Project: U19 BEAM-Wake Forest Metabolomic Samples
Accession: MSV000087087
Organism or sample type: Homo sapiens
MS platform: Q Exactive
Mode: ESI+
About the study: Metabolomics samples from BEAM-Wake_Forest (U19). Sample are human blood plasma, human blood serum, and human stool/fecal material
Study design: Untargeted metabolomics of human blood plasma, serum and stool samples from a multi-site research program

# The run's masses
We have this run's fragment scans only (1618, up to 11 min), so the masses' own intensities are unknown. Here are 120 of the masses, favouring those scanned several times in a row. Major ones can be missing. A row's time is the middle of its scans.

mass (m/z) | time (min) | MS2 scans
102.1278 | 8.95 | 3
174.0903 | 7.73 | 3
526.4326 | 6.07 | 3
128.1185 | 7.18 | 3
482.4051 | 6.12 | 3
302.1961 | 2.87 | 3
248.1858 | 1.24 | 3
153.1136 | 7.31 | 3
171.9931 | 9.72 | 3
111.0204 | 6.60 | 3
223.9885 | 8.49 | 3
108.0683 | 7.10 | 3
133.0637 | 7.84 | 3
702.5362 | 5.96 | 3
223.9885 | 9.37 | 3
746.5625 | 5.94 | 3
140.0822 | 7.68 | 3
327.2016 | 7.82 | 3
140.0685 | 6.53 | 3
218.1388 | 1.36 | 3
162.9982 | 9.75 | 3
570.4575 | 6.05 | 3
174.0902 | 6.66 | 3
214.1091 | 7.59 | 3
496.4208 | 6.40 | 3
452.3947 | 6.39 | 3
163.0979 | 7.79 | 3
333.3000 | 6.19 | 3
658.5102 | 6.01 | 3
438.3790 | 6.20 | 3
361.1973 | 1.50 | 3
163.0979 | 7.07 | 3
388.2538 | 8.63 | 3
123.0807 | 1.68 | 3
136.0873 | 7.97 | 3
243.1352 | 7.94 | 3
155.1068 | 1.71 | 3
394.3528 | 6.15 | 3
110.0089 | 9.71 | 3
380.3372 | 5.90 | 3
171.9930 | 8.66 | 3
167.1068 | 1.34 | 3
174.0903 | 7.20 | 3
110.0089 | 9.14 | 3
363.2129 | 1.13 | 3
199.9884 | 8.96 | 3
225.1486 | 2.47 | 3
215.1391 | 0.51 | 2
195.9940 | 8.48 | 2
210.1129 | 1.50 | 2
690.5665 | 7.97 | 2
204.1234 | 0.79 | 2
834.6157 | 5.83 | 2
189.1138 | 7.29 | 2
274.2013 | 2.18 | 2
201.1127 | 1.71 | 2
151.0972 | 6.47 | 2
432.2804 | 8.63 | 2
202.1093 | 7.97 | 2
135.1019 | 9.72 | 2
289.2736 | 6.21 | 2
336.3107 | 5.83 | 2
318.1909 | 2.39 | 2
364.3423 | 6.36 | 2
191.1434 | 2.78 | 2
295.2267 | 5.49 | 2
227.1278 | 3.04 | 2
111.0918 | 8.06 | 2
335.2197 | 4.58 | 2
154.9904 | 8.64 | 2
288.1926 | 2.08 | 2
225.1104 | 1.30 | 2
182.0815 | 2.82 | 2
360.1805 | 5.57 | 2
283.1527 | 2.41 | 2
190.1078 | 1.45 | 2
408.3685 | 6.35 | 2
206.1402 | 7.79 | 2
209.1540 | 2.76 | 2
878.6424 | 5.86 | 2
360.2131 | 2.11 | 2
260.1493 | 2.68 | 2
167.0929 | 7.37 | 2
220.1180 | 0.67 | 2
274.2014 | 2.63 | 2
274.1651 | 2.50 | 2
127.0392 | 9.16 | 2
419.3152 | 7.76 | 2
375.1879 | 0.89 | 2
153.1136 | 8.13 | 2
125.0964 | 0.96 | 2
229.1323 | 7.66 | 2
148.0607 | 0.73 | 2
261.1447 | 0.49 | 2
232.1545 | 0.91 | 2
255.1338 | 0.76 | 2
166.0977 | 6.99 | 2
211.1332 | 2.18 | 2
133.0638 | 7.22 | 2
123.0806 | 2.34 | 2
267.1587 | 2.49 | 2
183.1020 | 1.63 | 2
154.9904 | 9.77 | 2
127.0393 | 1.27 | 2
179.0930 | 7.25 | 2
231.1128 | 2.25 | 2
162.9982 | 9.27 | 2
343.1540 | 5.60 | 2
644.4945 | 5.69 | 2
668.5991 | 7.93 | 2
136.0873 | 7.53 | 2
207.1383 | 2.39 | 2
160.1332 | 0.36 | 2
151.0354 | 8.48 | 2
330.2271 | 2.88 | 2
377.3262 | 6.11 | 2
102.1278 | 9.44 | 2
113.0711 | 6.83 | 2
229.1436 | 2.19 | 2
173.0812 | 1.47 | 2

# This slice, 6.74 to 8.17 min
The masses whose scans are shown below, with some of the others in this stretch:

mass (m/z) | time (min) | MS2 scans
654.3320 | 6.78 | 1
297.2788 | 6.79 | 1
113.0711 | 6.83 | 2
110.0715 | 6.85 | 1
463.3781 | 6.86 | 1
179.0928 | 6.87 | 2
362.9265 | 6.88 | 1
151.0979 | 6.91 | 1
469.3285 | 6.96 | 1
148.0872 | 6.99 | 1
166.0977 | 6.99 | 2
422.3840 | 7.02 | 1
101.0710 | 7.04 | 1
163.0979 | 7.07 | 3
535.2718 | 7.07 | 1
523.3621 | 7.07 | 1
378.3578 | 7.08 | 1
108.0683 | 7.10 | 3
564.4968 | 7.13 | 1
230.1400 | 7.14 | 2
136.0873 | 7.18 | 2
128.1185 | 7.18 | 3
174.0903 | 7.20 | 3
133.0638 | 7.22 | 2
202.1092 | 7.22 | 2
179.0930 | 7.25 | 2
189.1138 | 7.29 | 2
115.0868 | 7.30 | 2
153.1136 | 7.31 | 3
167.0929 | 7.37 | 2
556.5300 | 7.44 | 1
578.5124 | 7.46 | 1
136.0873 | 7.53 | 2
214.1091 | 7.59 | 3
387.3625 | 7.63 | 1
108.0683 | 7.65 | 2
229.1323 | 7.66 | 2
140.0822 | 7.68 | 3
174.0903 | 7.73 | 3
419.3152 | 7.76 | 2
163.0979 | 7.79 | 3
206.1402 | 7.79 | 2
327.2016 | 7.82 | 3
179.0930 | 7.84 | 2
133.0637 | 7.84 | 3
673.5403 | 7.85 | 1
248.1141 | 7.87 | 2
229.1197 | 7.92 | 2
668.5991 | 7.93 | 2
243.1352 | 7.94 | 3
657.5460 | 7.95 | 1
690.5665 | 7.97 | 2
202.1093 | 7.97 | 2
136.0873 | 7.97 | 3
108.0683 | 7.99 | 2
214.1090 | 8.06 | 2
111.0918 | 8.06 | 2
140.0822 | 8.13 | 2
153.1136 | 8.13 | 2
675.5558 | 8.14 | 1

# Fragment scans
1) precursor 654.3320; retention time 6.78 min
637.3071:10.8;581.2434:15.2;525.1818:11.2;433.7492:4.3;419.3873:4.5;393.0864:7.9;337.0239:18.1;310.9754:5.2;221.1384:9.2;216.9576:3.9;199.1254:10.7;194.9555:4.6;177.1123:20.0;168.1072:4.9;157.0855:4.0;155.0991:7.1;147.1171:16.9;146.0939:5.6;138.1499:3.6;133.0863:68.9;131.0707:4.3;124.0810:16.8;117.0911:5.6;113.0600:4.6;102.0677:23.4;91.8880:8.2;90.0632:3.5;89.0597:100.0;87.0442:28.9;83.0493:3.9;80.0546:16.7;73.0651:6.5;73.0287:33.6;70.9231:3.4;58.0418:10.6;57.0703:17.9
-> Ion C33H54NO8P2+, likely [M+NH4]+ of C33H50O8P2; structure open. A better scan would help confirm this. (p = 0.71).
Structure candidates for C33H50O8P2 [M+NH4]+, most likely first: CC(C)(C)c1ccc(OP2(=O)OCC3(CO2)COP(=O)(Oc2ccc(C(C)(C)C)cc2C(C)(C)C)OC3)c(C(C)(C)C)c1: 24% | other: 76%
Fragment ions: m/z 57.0703 C4H9+ | m/z 73.0287 C3H5O2+ | m/z 73.0651 C4H9O+ | m/z 87.0442 C4H7O2+ | m/z 113.0600 C6H9O2+ | m/z 117.0911 C6H13O2+ | m/z 131.0707 C6H11O3+ | m/z 147.1171 C11H15+ | m/z 157.0855 C8H13O3+ | m/z 337.0239 C11H15O8P2+ | m/z 393.0864 C15H23O8P2+ | m/z 525.1818 C25H35O8P2+ | m/z 581.2434 C29H43O8P2+ | m/z 637.3071 C33H51O8P2+

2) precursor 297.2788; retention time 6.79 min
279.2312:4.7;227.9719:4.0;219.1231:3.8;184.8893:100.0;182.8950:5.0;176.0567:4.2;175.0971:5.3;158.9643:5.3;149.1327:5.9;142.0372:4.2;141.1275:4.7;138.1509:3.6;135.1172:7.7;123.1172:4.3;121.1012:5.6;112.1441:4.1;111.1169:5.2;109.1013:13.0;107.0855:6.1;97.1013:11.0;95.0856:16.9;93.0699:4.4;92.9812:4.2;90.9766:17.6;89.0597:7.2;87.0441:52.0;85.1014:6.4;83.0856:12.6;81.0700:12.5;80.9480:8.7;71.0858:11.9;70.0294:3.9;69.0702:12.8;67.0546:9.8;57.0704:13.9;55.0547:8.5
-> Ion C19H37O2+, likely [M+H]+ of C19H36O2; structure open. (p = 0.87).
Fragment ions: m/z 55.0547 C4H7+ | m/z 57.0704 C4H9+ | m/z 67.0546 C5H7+ | m/z 69.0702 C5H9+ | m/z 71.0858 C5H11+ | m/z 81.0700 C6H9+ | m/z 83.0856 C6H11+ | m/z 85.1014 C6H13+ | m/z 87.0441 C4H7O2+ | m/z 93.0699 C7H9+ | m/z 95.0856 C7H11+ | m/z 97.1013 C7H13+ | m/z 107.0855 C8H11+ | m/z 109.1013 C8H13+ | m/z 111.1169 C8H15+ | m/z 121.1012 C9H13+ | m/z 123.1172 C9H15+ | m/z 135.1172 C10H15+ | m/z 141.1275 C9H17O+ | m/z 149.1327 C11H17+

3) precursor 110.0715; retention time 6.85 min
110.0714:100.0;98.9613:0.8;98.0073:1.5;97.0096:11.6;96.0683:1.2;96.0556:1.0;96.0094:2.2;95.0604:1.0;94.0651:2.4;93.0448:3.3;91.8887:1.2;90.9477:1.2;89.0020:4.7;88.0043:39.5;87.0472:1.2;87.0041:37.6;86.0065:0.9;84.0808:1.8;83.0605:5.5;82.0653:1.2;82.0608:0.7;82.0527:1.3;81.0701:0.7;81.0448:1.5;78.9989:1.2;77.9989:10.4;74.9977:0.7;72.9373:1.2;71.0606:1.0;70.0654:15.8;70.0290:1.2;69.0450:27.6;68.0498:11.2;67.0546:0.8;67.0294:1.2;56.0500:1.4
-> The ion is C5H8N3+. A better scan would help confirm this.

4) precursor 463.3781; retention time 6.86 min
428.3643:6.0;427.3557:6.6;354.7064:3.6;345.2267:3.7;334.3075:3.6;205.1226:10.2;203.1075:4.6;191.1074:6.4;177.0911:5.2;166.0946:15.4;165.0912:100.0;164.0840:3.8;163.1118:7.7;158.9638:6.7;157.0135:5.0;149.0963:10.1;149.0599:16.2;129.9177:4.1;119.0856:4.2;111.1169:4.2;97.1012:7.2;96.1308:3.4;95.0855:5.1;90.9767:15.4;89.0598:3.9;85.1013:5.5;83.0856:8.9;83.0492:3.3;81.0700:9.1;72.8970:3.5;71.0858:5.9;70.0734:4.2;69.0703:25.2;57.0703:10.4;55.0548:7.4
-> [M+H]+ of C29H50O4; a weak lead is Cc1c(C)c2c(c(C)c1O)CCC(C)(CCCC(C)CCCC(C)(O)CCCC(C)(C)O)O2 or something close to it. (p = 0.52). Class: Prenol lipids.
Structure candidates for C29H50O4 [M+H]+, most likely first: Cc1c(C)c2c(c(C)c1O)CCC(C)(CCCC(C)CCCC(C)(O)CCCC(C)(C)O)O2: 39% | Cc1c(C)c2c(c(C)c1O)CCC(C)(CCCC(C)CC(O)CC(C)CCCC(C)(C)O)O2: 6% | other: 55%
Fragment ions: m/z 55.0548 C4H7+ | m/z 57.0703 C4H9+ | m/z 69.0703 C5H9+ | m/z 71.0858 C5H11+ | m/z 81.0700 C6H9+ | m/z 83.0856 C6H11+ | m/z 85.1013 C6H13+ | m/z 95.0855 C7H11+ | m/z 97.1012 C7H13+ | m/z 111.1169 C8H15+ | m/z 119.0856 C9H11+ | m/z 149.0599 C9H9O2+ | m/z 149.0963 C10H13O+ | m/z 163.1118 C11H15O+ | m/z 165.0912 C10H13O2+ | m/z 177.0911 C11H13O2+ | m/z 191.1074 C12H15O2+ | m/z 203.1075 C13H15O2+ | m/z 205.1226 C13H17O2+

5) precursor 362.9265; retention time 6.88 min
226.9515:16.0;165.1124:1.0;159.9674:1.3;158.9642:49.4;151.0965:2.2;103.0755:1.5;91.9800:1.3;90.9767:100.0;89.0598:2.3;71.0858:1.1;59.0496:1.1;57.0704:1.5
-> Reads as salt cluster ion. (p = 0.94)

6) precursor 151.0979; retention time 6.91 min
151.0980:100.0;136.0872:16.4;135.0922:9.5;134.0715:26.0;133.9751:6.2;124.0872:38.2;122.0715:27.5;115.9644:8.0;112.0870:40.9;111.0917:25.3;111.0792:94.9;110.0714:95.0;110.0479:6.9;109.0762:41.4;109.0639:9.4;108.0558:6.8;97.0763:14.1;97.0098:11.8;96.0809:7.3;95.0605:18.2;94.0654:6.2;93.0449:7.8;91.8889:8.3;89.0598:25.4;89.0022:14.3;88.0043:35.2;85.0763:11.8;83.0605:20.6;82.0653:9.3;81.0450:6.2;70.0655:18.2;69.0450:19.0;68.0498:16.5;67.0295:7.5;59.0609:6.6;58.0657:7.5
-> The ion is C7H11N4+. (p = 0.99).
Fragment ions: m/z 58.0657 C3H8N+ | m/z 59.0609 C2H7N2+ | m/z 67.0295 C3H3N2+ | m/z 68.0498 C4H6N+ | m/z 69.0450 C3H5N2+ | m/z 70.0655 C4H8N+ | m/z 81.0450 C4H5N2+ | m/z 82.0653 C5H8N+ | m/z 83.0605 C4H7N2+ | m/z 85.0763 C4H9N2+ | m/z 93.0449 C5H5N2+ | m/z 94.0654 C6H8N+ | m/z 95.0605 C5H7N2+ | m/z 96.0809 C6H10N+ | m/z 97.0763 C5H9N2+ | m/z 108.0558 C5H6N3+ | m/z 109.0762 C6H9N2+ | m/z 110.0714 C5H8N3+ | m/z 111.0917 C6H11N2+ | m/z 112.0870 C5H10N3+ | m/z 122.0715 C6H8N3+ | m/z 124.0872 C6H10N3+ | m/z 134.0715 C7H8N3+ | m/z 151.0980 C7H11N4+ precursor

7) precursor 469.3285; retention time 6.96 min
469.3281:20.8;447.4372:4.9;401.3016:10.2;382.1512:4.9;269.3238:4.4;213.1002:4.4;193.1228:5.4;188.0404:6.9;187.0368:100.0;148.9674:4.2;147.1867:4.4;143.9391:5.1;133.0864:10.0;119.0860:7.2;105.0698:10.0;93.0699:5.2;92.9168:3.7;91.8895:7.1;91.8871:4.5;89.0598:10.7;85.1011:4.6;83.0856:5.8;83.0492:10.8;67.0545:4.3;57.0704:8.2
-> Tentative composition C28H46NaO4+. This ion alone may not settle the call. (p = 0.57).
Fragment ions: m/z 57.0704 C4H9+ | m/z 67.0545 C5H7+ | m/z 83.0492 C5H7O+ | m/z 83.0856 C6H11+ | m/z 85.1011 C6H13+ | m/z 93.0699 C7H9+ | m/z 105.0698 C8H9+ | m/z 119.0860 C9H11+ | m/z 187.0368 C9H8NaO3+ | m/z 193.1228 C12H17O2+ | m/z 469.3281 C28H46NaO4+ precursor

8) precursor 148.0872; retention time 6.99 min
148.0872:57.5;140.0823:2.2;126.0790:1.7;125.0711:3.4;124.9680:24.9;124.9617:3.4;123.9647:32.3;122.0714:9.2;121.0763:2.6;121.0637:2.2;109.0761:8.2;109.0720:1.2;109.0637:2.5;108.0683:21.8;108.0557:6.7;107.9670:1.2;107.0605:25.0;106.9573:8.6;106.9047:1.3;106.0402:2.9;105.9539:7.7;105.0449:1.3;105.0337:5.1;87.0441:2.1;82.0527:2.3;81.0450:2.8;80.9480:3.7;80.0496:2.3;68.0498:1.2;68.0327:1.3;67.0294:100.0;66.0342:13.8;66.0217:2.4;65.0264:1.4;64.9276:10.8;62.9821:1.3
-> Tentative composition C8H10N3+. (p = 0.88).
Structure candidates for C8H9N3 [M+H]+, most likely first: 5,7-dimethylimidazo[1,2-a]pyrimidine, Cc1cc(C)n2ccnc2n1: 11% | other: 89%
Fragment ions: m/z 66.0342 C4H4N+ | m/z 67.0294 C3H3N2+ | m/z 107.0605 C6H7N2+ | m/z 108.0557 C5H6N3+ | m/z 108.0683 C6H8N2+• | m/z 109.0761 C6H9N2+ | m/z 122.0714 C6H8N3+ | m/z 148.0872 C8H10N3+ precursor

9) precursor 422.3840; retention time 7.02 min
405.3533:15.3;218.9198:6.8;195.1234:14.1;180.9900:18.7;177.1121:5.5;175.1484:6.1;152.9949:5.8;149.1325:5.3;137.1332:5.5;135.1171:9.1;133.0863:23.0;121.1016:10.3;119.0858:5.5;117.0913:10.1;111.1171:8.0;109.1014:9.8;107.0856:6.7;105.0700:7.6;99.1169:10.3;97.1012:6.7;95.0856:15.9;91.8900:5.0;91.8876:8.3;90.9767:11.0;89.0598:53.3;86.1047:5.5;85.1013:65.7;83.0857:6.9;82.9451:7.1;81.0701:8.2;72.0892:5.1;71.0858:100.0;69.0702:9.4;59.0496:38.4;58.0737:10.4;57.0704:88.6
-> [M+NH4]+ of C23H48O5; a weak lead is 2-[2-[2-(2-pentadecoxyethoxy)ethoxy]ethoxy]ethanol, CCCCCCCCCCCCCCCOCCOCCOCCOCCO or something close to it. (p = 0.52). Class: Organooxygen compounds.
Structure candidates for C23H48O5 [M+NH4]+, most likely first: 2-[2-[2-(2-pentadecoxyethoxy)ethoxy]ethoxy]ethanol, CCCCCCCCCCCCCCCOCCOCCOCCOCCO: 38% | other: 62%
Fragment ions: m/z 57.0704 C4H9+ | m/z 59.0496 C3H7O+ | m/z 69.0702 C5H9+ | m/z 71.0858 C5H11+ | m/z 81.0701 C6H9+ | m/z 83.0857 C6H11+ | m/z 85.1013 C6H13+ | m/z 95.0856 C7H11+ | m/z 97.1012 C7H13+ | m/z 99.1169 C7H15+ | m/z 105.0700 C8H9+ | m/z 107.0856 C8H11+ | m/z 109.1014 C8H13+ | m/z 111.1171 C8H15+ | m/z 117.0913 C6H13O2+ | m/z 119.0858 C9H11+ | m/z 121.1016 C9H13+ | m/z 135.1171 C10H15+ | m/z 137.1332 C10H17+ | m/z 149.1325 C11H17+ | m/z 175.1484 C13H19+ | m/z 195.1234 C8H19O5+

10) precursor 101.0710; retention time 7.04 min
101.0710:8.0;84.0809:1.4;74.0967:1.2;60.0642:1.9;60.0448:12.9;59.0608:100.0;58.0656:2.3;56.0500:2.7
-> Ion C4H9N2O+, likely [M+H]+ of C4H8N2O; structure open. (p = 0.82). Class: Carboxylic acids and derivatives.
Structure candidates for C4H8N2O [M+H]+, most likely first: N-(1-aminoethylidene)acetamide, CC(=O)N=C(C)N: 20% | N-(methyliminomethyl)acetamide, CN=CNC(C)=O: 5% | other: 75%
Fragment ions: m/z 59.0608 C2H7N2+ | m/z 60.0448 C2H6NO+ | m/z 101.0710 C4H9N2O+ precursor

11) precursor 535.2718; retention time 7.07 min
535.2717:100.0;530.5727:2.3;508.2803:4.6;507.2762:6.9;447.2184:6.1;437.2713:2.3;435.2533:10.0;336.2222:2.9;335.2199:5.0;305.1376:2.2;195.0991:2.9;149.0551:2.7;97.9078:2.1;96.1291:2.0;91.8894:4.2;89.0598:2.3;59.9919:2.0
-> Losses from the precursor: CO to 507.2762. Fragments with one fitting formula: 89.0598 C4H9O2+.

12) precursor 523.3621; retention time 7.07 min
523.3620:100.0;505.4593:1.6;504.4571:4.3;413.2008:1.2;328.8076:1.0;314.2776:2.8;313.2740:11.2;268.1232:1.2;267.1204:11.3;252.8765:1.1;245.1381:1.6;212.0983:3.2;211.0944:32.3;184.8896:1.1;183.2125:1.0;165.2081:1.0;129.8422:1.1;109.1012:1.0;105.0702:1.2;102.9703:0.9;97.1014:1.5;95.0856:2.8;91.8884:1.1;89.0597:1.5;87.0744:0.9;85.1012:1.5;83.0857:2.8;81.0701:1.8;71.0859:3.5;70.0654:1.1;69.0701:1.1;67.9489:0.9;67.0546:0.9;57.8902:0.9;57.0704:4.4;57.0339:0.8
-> Tentative composition C28H52NaO7+.
Fragment ions: m/z 57.0704 C4H9+ | m/z 71.0859 C5H11+ | m/z 81.0701 C6H9+ | m/z 83.0857 C6H11+ | m/z 85.1012 C6H13+ | m/z 95.0856 C7H11+ | m/z 97.1014 C7H13+ | m/z 211.0944 C9H16NaO4+ | m/z 245.1381 C12H21O5+ | m/z 267.1204 C12H20NaO5+ | m/z 313.2740 C19H37O3+ | m/z 523.3620 C28H52NaO7+ precursor

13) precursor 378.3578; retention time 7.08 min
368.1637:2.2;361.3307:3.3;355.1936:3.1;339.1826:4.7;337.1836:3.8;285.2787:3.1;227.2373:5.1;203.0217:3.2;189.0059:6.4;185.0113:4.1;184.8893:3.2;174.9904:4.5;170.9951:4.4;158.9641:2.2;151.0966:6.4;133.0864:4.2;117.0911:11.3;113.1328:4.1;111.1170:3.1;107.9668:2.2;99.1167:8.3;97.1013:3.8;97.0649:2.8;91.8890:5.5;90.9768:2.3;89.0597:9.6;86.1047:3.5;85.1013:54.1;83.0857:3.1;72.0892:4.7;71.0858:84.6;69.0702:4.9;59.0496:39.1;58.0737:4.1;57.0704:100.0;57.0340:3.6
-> [M+NH4]+ of C21H44O4; a weak lead is 1-[1-(1-dodecoxypropan-2-yloxy)propan-2-yloxy]propan-2-ol, CCCCCCCCCCCCOCC(C)OCC(C)OCC(C)O or something close to it. (p = 0.68). Class: Organooxygen compounds.
Fragment ions: m/z 57.0704 C4H9+ | m/z 59.0496 C3H7O+ | m/z 69.0702 C5H9+ | m/z 71.0858 C5H11+ | m/z 85.1013 C6H13+ | m/z 99.1167 C7H15+ | m/z 113.1328 C8H17+ | m/z 117.0911 C6H13O2+ | m/z 151.0966 C6H15O4+

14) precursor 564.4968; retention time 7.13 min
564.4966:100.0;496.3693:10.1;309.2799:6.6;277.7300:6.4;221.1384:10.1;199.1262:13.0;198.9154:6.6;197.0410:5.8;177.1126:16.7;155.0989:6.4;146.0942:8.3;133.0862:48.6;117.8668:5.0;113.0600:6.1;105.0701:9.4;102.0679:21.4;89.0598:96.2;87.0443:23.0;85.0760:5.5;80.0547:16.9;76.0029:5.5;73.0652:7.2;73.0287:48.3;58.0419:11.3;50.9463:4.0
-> [M+Na]+ of Cer 33:0;O3, C33H67NO4. This ion alone may not settle the call. (p = 0.90).
Fragment ions: m/z 73.0287 C3H5O2+ | m/z 73.0652 C4H9O+ | m/z 76.0029 CH2NO3+ | m/z 87.0443 C4H7O2+ | m/z 105.0701 C8H9+ | m/z 113.0600 C6H9O2+ | m/z 309.2799 C20H37O2+ | m/z 564.4966 C33H67NNaO4+ precursor

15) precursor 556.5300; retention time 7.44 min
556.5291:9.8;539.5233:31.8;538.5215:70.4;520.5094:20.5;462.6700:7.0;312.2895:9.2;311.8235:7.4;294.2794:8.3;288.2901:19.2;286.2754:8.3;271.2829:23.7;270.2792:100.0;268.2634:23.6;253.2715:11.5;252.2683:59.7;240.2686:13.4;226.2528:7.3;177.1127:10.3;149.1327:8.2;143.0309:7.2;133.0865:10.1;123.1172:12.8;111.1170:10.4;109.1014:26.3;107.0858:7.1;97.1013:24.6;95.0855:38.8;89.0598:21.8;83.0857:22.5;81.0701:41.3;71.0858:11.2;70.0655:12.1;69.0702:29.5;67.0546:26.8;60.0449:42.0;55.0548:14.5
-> Ion C34H70NO4+, likely [M+H]+ of C34H69NO4; structure open. (p = 0.95). Class: Sphingolipids.
Fragment ions: m/z 55.0548 C4H7+ | m/z 60.0449 C2H6NO+ | m/z 67.0546 C5H7+ | m/z 69.0702 C5H9+ | m/z 70.0655 C4H8N+ | m/z 71.0858 C5H11+ | m/z 81.0701 C6H9+ | m/z 83.0857 C6H11+ | m/z 95.0855 C7H11+ | m/z 97.1013 C7H13+ | m/z 107.0858 C8H11+ | m/z 109.1014 C8H13+ | m/z 111.1170 C8H15+ | m/z 123.1172 C9H15+ | m/z 149.1327 C11H17+ | m/z 226.2528 C15H32N+ | m/z 240.2686 C16H34N+ | m/z 252.2683 C17H34N+ | m/z 268.2634 C17H34NO+ | m/z 270.2792 C17H36NO+ | m/z 286.2754 C17H36NO2+ | m/z 288.2901 C17H38NO2+ | m/z 294.2794 C19H36NO+ | m/z 312.2895 C19H38NO2+ | m/z 520.5094 C34H66NO2+ | m/z 538.5215 C34H68NO3+ | m/z 556.5291 C34H70NO4+ precursor

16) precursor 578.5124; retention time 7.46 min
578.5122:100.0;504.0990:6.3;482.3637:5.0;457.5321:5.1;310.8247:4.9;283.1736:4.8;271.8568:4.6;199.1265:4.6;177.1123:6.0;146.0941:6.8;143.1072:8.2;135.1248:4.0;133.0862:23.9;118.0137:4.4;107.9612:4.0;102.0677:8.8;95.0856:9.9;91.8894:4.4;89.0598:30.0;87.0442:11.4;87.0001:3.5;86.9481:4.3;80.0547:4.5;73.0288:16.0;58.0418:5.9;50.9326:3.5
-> Elutes with scan 15, and the two masses fit one molecule, C34H69NO4, as [M+H]+ there and [M+Na]+ here. [M+Na]+ of Cer 34:0;O3, C34H69NO4. This ion alone may not settle the call. (p = 0.90).
Fragment ions: m/z 73.0288 C3H5O2+ | m/z 87.0442 C4H7O2+ | m/z 95.0856 C7H11+ | m/z 143.1072 C8H15O2+ | m/z 578.5122 C34H69NNaO4+ precursor

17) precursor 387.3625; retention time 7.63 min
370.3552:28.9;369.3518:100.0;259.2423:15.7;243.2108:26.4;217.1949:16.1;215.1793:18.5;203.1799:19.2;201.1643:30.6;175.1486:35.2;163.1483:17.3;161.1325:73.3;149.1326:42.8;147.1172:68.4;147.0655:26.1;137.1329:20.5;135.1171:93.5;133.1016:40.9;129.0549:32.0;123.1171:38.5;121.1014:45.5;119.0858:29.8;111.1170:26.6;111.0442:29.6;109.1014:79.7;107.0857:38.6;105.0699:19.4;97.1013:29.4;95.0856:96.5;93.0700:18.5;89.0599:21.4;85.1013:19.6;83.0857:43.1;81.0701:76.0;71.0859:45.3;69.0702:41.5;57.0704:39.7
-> The ion is C27H47O+. (p = 1.00). Class: Steroids and steroid derivatives.
Fragment ions: m/z 57.0704 C4H9+ | m/z 69.0702 C5H9+ | m/z 71.0859 C5H11+ | m/z 81.0701 C6H9+ | m/z 83.0857 C6H11+ | m/z 85.1013 C6H13+ | m/z 93.0700 C7H9+ | m/z 95.0856 C7H11+ | m/z 97.1013 C7H13+ | m/z 105.0699 C8H9+ | m/z 107.0857 C8H11+ | m/z 109.1014 C8H13+ | m/z 111.1170 C8H15+ | m/z 119.0858 C9H11+ | m/z 121.1014 C9H13+ | m/z 123.1171 C9H15+ | m/z 133.1016 C10H13+ | m/z 135.1171 C10H15+ | m/z 137.1329 C10H17+ | m/z 147.1172 C11H15+ | m/z 149.1326 C11H17+ | m/z 161.1325 C12H17+ | m/z 163.1483 C12H19+ | m/z 175.1486 C13H19+ | m/z 201.1643 C15H21+ | m/z 203.1799 C15H23+ | m/z 215.1793 C16H23+ | m/z 217.1949 C16H25+ | m/z 243.2108 C18H27+ | m/z 259.2423 C19H31+ | m/z 369.3518 C27H45+

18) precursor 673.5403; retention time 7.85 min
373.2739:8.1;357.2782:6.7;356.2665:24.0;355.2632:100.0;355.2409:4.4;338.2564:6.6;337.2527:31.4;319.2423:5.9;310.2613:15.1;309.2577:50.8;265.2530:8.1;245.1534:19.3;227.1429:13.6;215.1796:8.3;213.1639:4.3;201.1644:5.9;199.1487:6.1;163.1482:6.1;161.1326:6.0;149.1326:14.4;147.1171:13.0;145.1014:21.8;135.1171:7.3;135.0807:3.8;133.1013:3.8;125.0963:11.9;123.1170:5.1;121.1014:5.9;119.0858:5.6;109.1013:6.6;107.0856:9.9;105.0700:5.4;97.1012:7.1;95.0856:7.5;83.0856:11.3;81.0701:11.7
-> Ion C42H73O6+, likely [M+H]+ of C42H72O6; structure open. (p = 0.94). Class: Steroids and steroid derivatives.
Structure candidates for C42H72O6 [M+H]+, most likely first: CCCCCCC(O)CCCCCCCCCCC(=O)OC1CCC2(C)C(CCC3C2CC(=O)C2(C)C(C(C)CCC(=O)O)CCC32)C1 (in silico): 9% | CCCCCCCCC=CCCCCCCCC(=O)OC1CCC2(C)C(C1)CC(O)C1C2CC(O)C2(C)C(C(C)CCC(=O)O)CCC12: 7% | other: 84%
Fragment ions: m/z 81.0701 C6H9+ | m/z 83.0856 C6H11+ | m/z 95.0856 C7H11+ | m/z 97.1012 C7H13+ | m/z 105.0700 C8H9+ | m/z 107.0856 C8H11+ | m/z 109.1013 C8H13+ | m/z 119.0858 C9H11+ | m/z 121.1014 C9H13+ | m/z 123.1170 C9H15+ | m/z 125.0963 C8H13O+ | m/z 135.1171 C10H15+ | m/z 145.1014 C11H13+ | m/z 147.1171 C11H15+ | m/z 149.1326 C11H17+ | m/z 161.1326 C12H17+ | m/z 163.1482 C12H19+ | m/z 199.1487 C15H19+ | m/z 201.1644 C15H21+ | m/z 213.1639 C16H21+ | m/z 215.1796 C16H23+ | m/z 227.1429 C16H19O+ | m/z 245.1534 C16H21O2+ | m/z 265.2530 C18H33O+ | m/z 309.2577 C23H33+ | m/z 319.2423 C24H31+ | m/z 337.2527 C24H33O+ | m/z 355.2632 C24H35O2+ | m/z 357.2782 C24H37O2+ | m/z 373.2739 C24H37O3+

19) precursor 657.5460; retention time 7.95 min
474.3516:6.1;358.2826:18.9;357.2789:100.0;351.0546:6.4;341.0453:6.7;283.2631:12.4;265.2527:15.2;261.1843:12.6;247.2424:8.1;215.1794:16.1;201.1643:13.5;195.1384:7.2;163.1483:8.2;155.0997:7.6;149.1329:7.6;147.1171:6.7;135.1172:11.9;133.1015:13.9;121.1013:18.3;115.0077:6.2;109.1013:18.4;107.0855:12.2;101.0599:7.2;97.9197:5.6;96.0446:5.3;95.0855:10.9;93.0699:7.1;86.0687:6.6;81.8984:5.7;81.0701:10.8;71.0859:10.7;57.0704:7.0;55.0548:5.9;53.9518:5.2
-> Tentative composition C42H73O5+. (p = 0.58).
Fragment ions: m/z 55.0548 C4H7+ | m/z 57.0704 C4H9+ | m/z 71.0859 C5H11+ | m/z 81.0701 C6H9+ | m/z 93.0699 C7H9+ | m/z 95.0855 C7H11+ | m/z 101.0599 C5H9O2+ | m/z 107.0855 C8H11+ | m/z 109.1013 C8H13+ | m/z 121.1013 C9H13+ | m/z 133.1015 C10H13+ | m/z 135.1172 C10H15+ | m/z 147.1171 C11H15+ | m/z 149.1329 C11H17+ | m/z 163.1483 C12H19+ | m/z 195.1384 C12H19O2+ | m/z 201.1643 C15H21+ | m/z 215.1794 C16H23+ | m/z 247.2424 C18H31+ | m/z 261.1843 C17H25O2+ | m/z 265.2527 C18H33O+ | m/z 283.2631 C18H35O2+ | m/z 357.2789 C24H37O2+

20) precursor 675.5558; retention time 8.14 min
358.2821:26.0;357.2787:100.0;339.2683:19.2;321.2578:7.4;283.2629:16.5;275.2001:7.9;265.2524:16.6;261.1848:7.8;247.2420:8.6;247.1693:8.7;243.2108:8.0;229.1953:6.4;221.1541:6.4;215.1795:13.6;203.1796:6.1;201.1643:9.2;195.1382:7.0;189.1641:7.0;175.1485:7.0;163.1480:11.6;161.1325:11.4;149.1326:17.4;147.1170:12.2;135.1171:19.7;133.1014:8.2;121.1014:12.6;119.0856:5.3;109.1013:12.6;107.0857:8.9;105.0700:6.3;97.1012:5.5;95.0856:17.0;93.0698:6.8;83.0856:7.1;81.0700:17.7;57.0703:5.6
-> The ion is C42H75O6+. (p = 0.90). Class: Steroids and steroid derivatives.
Fragment ions: m/z 57.0703 C4H9+ | m/z 81.0700 C6H9+ | m/z 83.0856 C6H11+ | m/z 93.0698 C7H9+ | m/z 95.0856 C7H11+ | m/z 97.1012 C7H13+ | m/z 105.0700 C8H9+ | m/z 107.0857 C8H11+ | m/z 109.1013 C8H13+ | m/z 119.0856 C9H11+ | m/z 121.1014 C9H13+ | m/z 133.1014 C10H13+ | m/z 135.1171 C10H15+ | m/z 147.1170 C11H15+ | m/z 149.1326 C11H17+ | m/z 161.1325 C12H17+ | m/z 163.1480 C12H19+ | m/z 175.1485 C13H19+ | m/z 189.1641 C14H21+ | m/z 195.1382 C12H19O2+ | m/z 201.1643 C15H21+ | m/z 203.1796 C15H23+ | m/z 215.1795 C16H23+ | m/z 221.1541 C14H21O2+ | m/z 229.1953 C17H25+ | m/z 243.2108 C18H27+ | m/z 247.1693 C16H23O2+ | m/z 247.2420 C18H31+ | m/z 261.1848 C17H25O2+ | m/z 265.2524 C18H33O+ | m/z 275.2001 C18H27O2+ | m/z 283.2629 C18H35O2+ | m/z 321.2578 C24H33+ | m/z 339.2683 C24H35O+ | m/z 357.2787 C24H37O2+

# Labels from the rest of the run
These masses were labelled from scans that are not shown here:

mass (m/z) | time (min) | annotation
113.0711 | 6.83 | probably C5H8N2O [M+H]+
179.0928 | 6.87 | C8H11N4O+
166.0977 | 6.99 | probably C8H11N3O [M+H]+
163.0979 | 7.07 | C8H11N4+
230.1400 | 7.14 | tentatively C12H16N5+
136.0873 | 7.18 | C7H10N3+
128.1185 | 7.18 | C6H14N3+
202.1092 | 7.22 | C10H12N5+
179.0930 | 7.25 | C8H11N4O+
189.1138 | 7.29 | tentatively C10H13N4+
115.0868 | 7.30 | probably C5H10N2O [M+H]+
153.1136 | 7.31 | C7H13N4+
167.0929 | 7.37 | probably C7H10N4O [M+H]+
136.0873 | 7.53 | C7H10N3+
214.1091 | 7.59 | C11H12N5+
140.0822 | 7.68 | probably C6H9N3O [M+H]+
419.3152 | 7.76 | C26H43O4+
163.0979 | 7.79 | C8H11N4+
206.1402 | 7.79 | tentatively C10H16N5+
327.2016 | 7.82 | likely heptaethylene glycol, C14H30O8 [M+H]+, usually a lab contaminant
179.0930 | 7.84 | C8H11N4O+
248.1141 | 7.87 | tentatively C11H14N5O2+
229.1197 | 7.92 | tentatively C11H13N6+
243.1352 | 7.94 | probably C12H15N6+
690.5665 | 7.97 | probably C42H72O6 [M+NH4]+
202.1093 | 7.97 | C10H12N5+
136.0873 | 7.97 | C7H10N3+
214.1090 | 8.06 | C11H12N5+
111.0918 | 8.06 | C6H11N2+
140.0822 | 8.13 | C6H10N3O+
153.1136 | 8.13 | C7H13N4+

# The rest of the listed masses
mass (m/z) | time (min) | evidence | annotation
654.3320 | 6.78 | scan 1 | probably C33H50O8P2 [M+NH4]+
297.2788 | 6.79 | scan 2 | probably C19H36O2 [M+H]+
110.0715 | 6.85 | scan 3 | probably C5H8N3+
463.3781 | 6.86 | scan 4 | tentatively Cc1c(C)c2c(c(C)c1O)CCC(C)(CCCC(C)CCCC(C)(O)CCCC(C)(C)O)O2 or an isomer, C29H50O4 [M+H]+
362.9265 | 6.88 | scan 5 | probably a salt cluster ion
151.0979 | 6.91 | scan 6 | C7H11N4+
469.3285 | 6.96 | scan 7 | tentatively C28H46NaO4+
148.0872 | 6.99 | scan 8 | tentatively C8H10N3+
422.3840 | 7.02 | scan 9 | tentatively 2-[2-[2-(2-pentadecoxyethoxy)ethoxy]ethoxy]ethanol or an isomer, C23H48O5 [M+NH4]+, usually a lab contaminant
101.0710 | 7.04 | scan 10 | probably C4H8N2O [M+H]+
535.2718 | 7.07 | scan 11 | unlabelled
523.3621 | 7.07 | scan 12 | tentatively C28H52NaO7+
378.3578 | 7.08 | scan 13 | tentatively 1-[1-(1-dodecoxypropan-2-yloxy)propan-2-yloxy]propan-2-ol or an isomer, C21H44O4 [M+NH4]+, usually a lab contaminant
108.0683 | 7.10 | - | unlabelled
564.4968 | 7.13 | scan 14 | likely Cer 33:0;O3, C33H67NO4 [M+Na]+
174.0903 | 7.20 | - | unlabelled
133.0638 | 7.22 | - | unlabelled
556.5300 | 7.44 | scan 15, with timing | probably [M+H]+ of the molecule that gives 578.5124 (likely Cer 34:0;O3)
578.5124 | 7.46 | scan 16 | likely Cer 34:0;O3, C34H69NO4 [M+Na]+
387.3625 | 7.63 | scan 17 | C27H47O+
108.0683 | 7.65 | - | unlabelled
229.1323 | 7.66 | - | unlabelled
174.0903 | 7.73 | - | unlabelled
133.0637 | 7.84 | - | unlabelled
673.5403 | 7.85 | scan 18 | probably C42H72O6 [M+H]+
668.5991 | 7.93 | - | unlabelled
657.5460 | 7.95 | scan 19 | tentatively C42H73O5+
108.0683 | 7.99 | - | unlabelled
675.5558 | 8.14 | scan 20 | C42H75O6+

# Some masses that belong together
- At 7.46 min, 2 masses probably come from one molecule, likely Cer 34:0;O3 (C34H69NO4): 578.5124 [M+Na]+ and 556.5300 [M+H]+.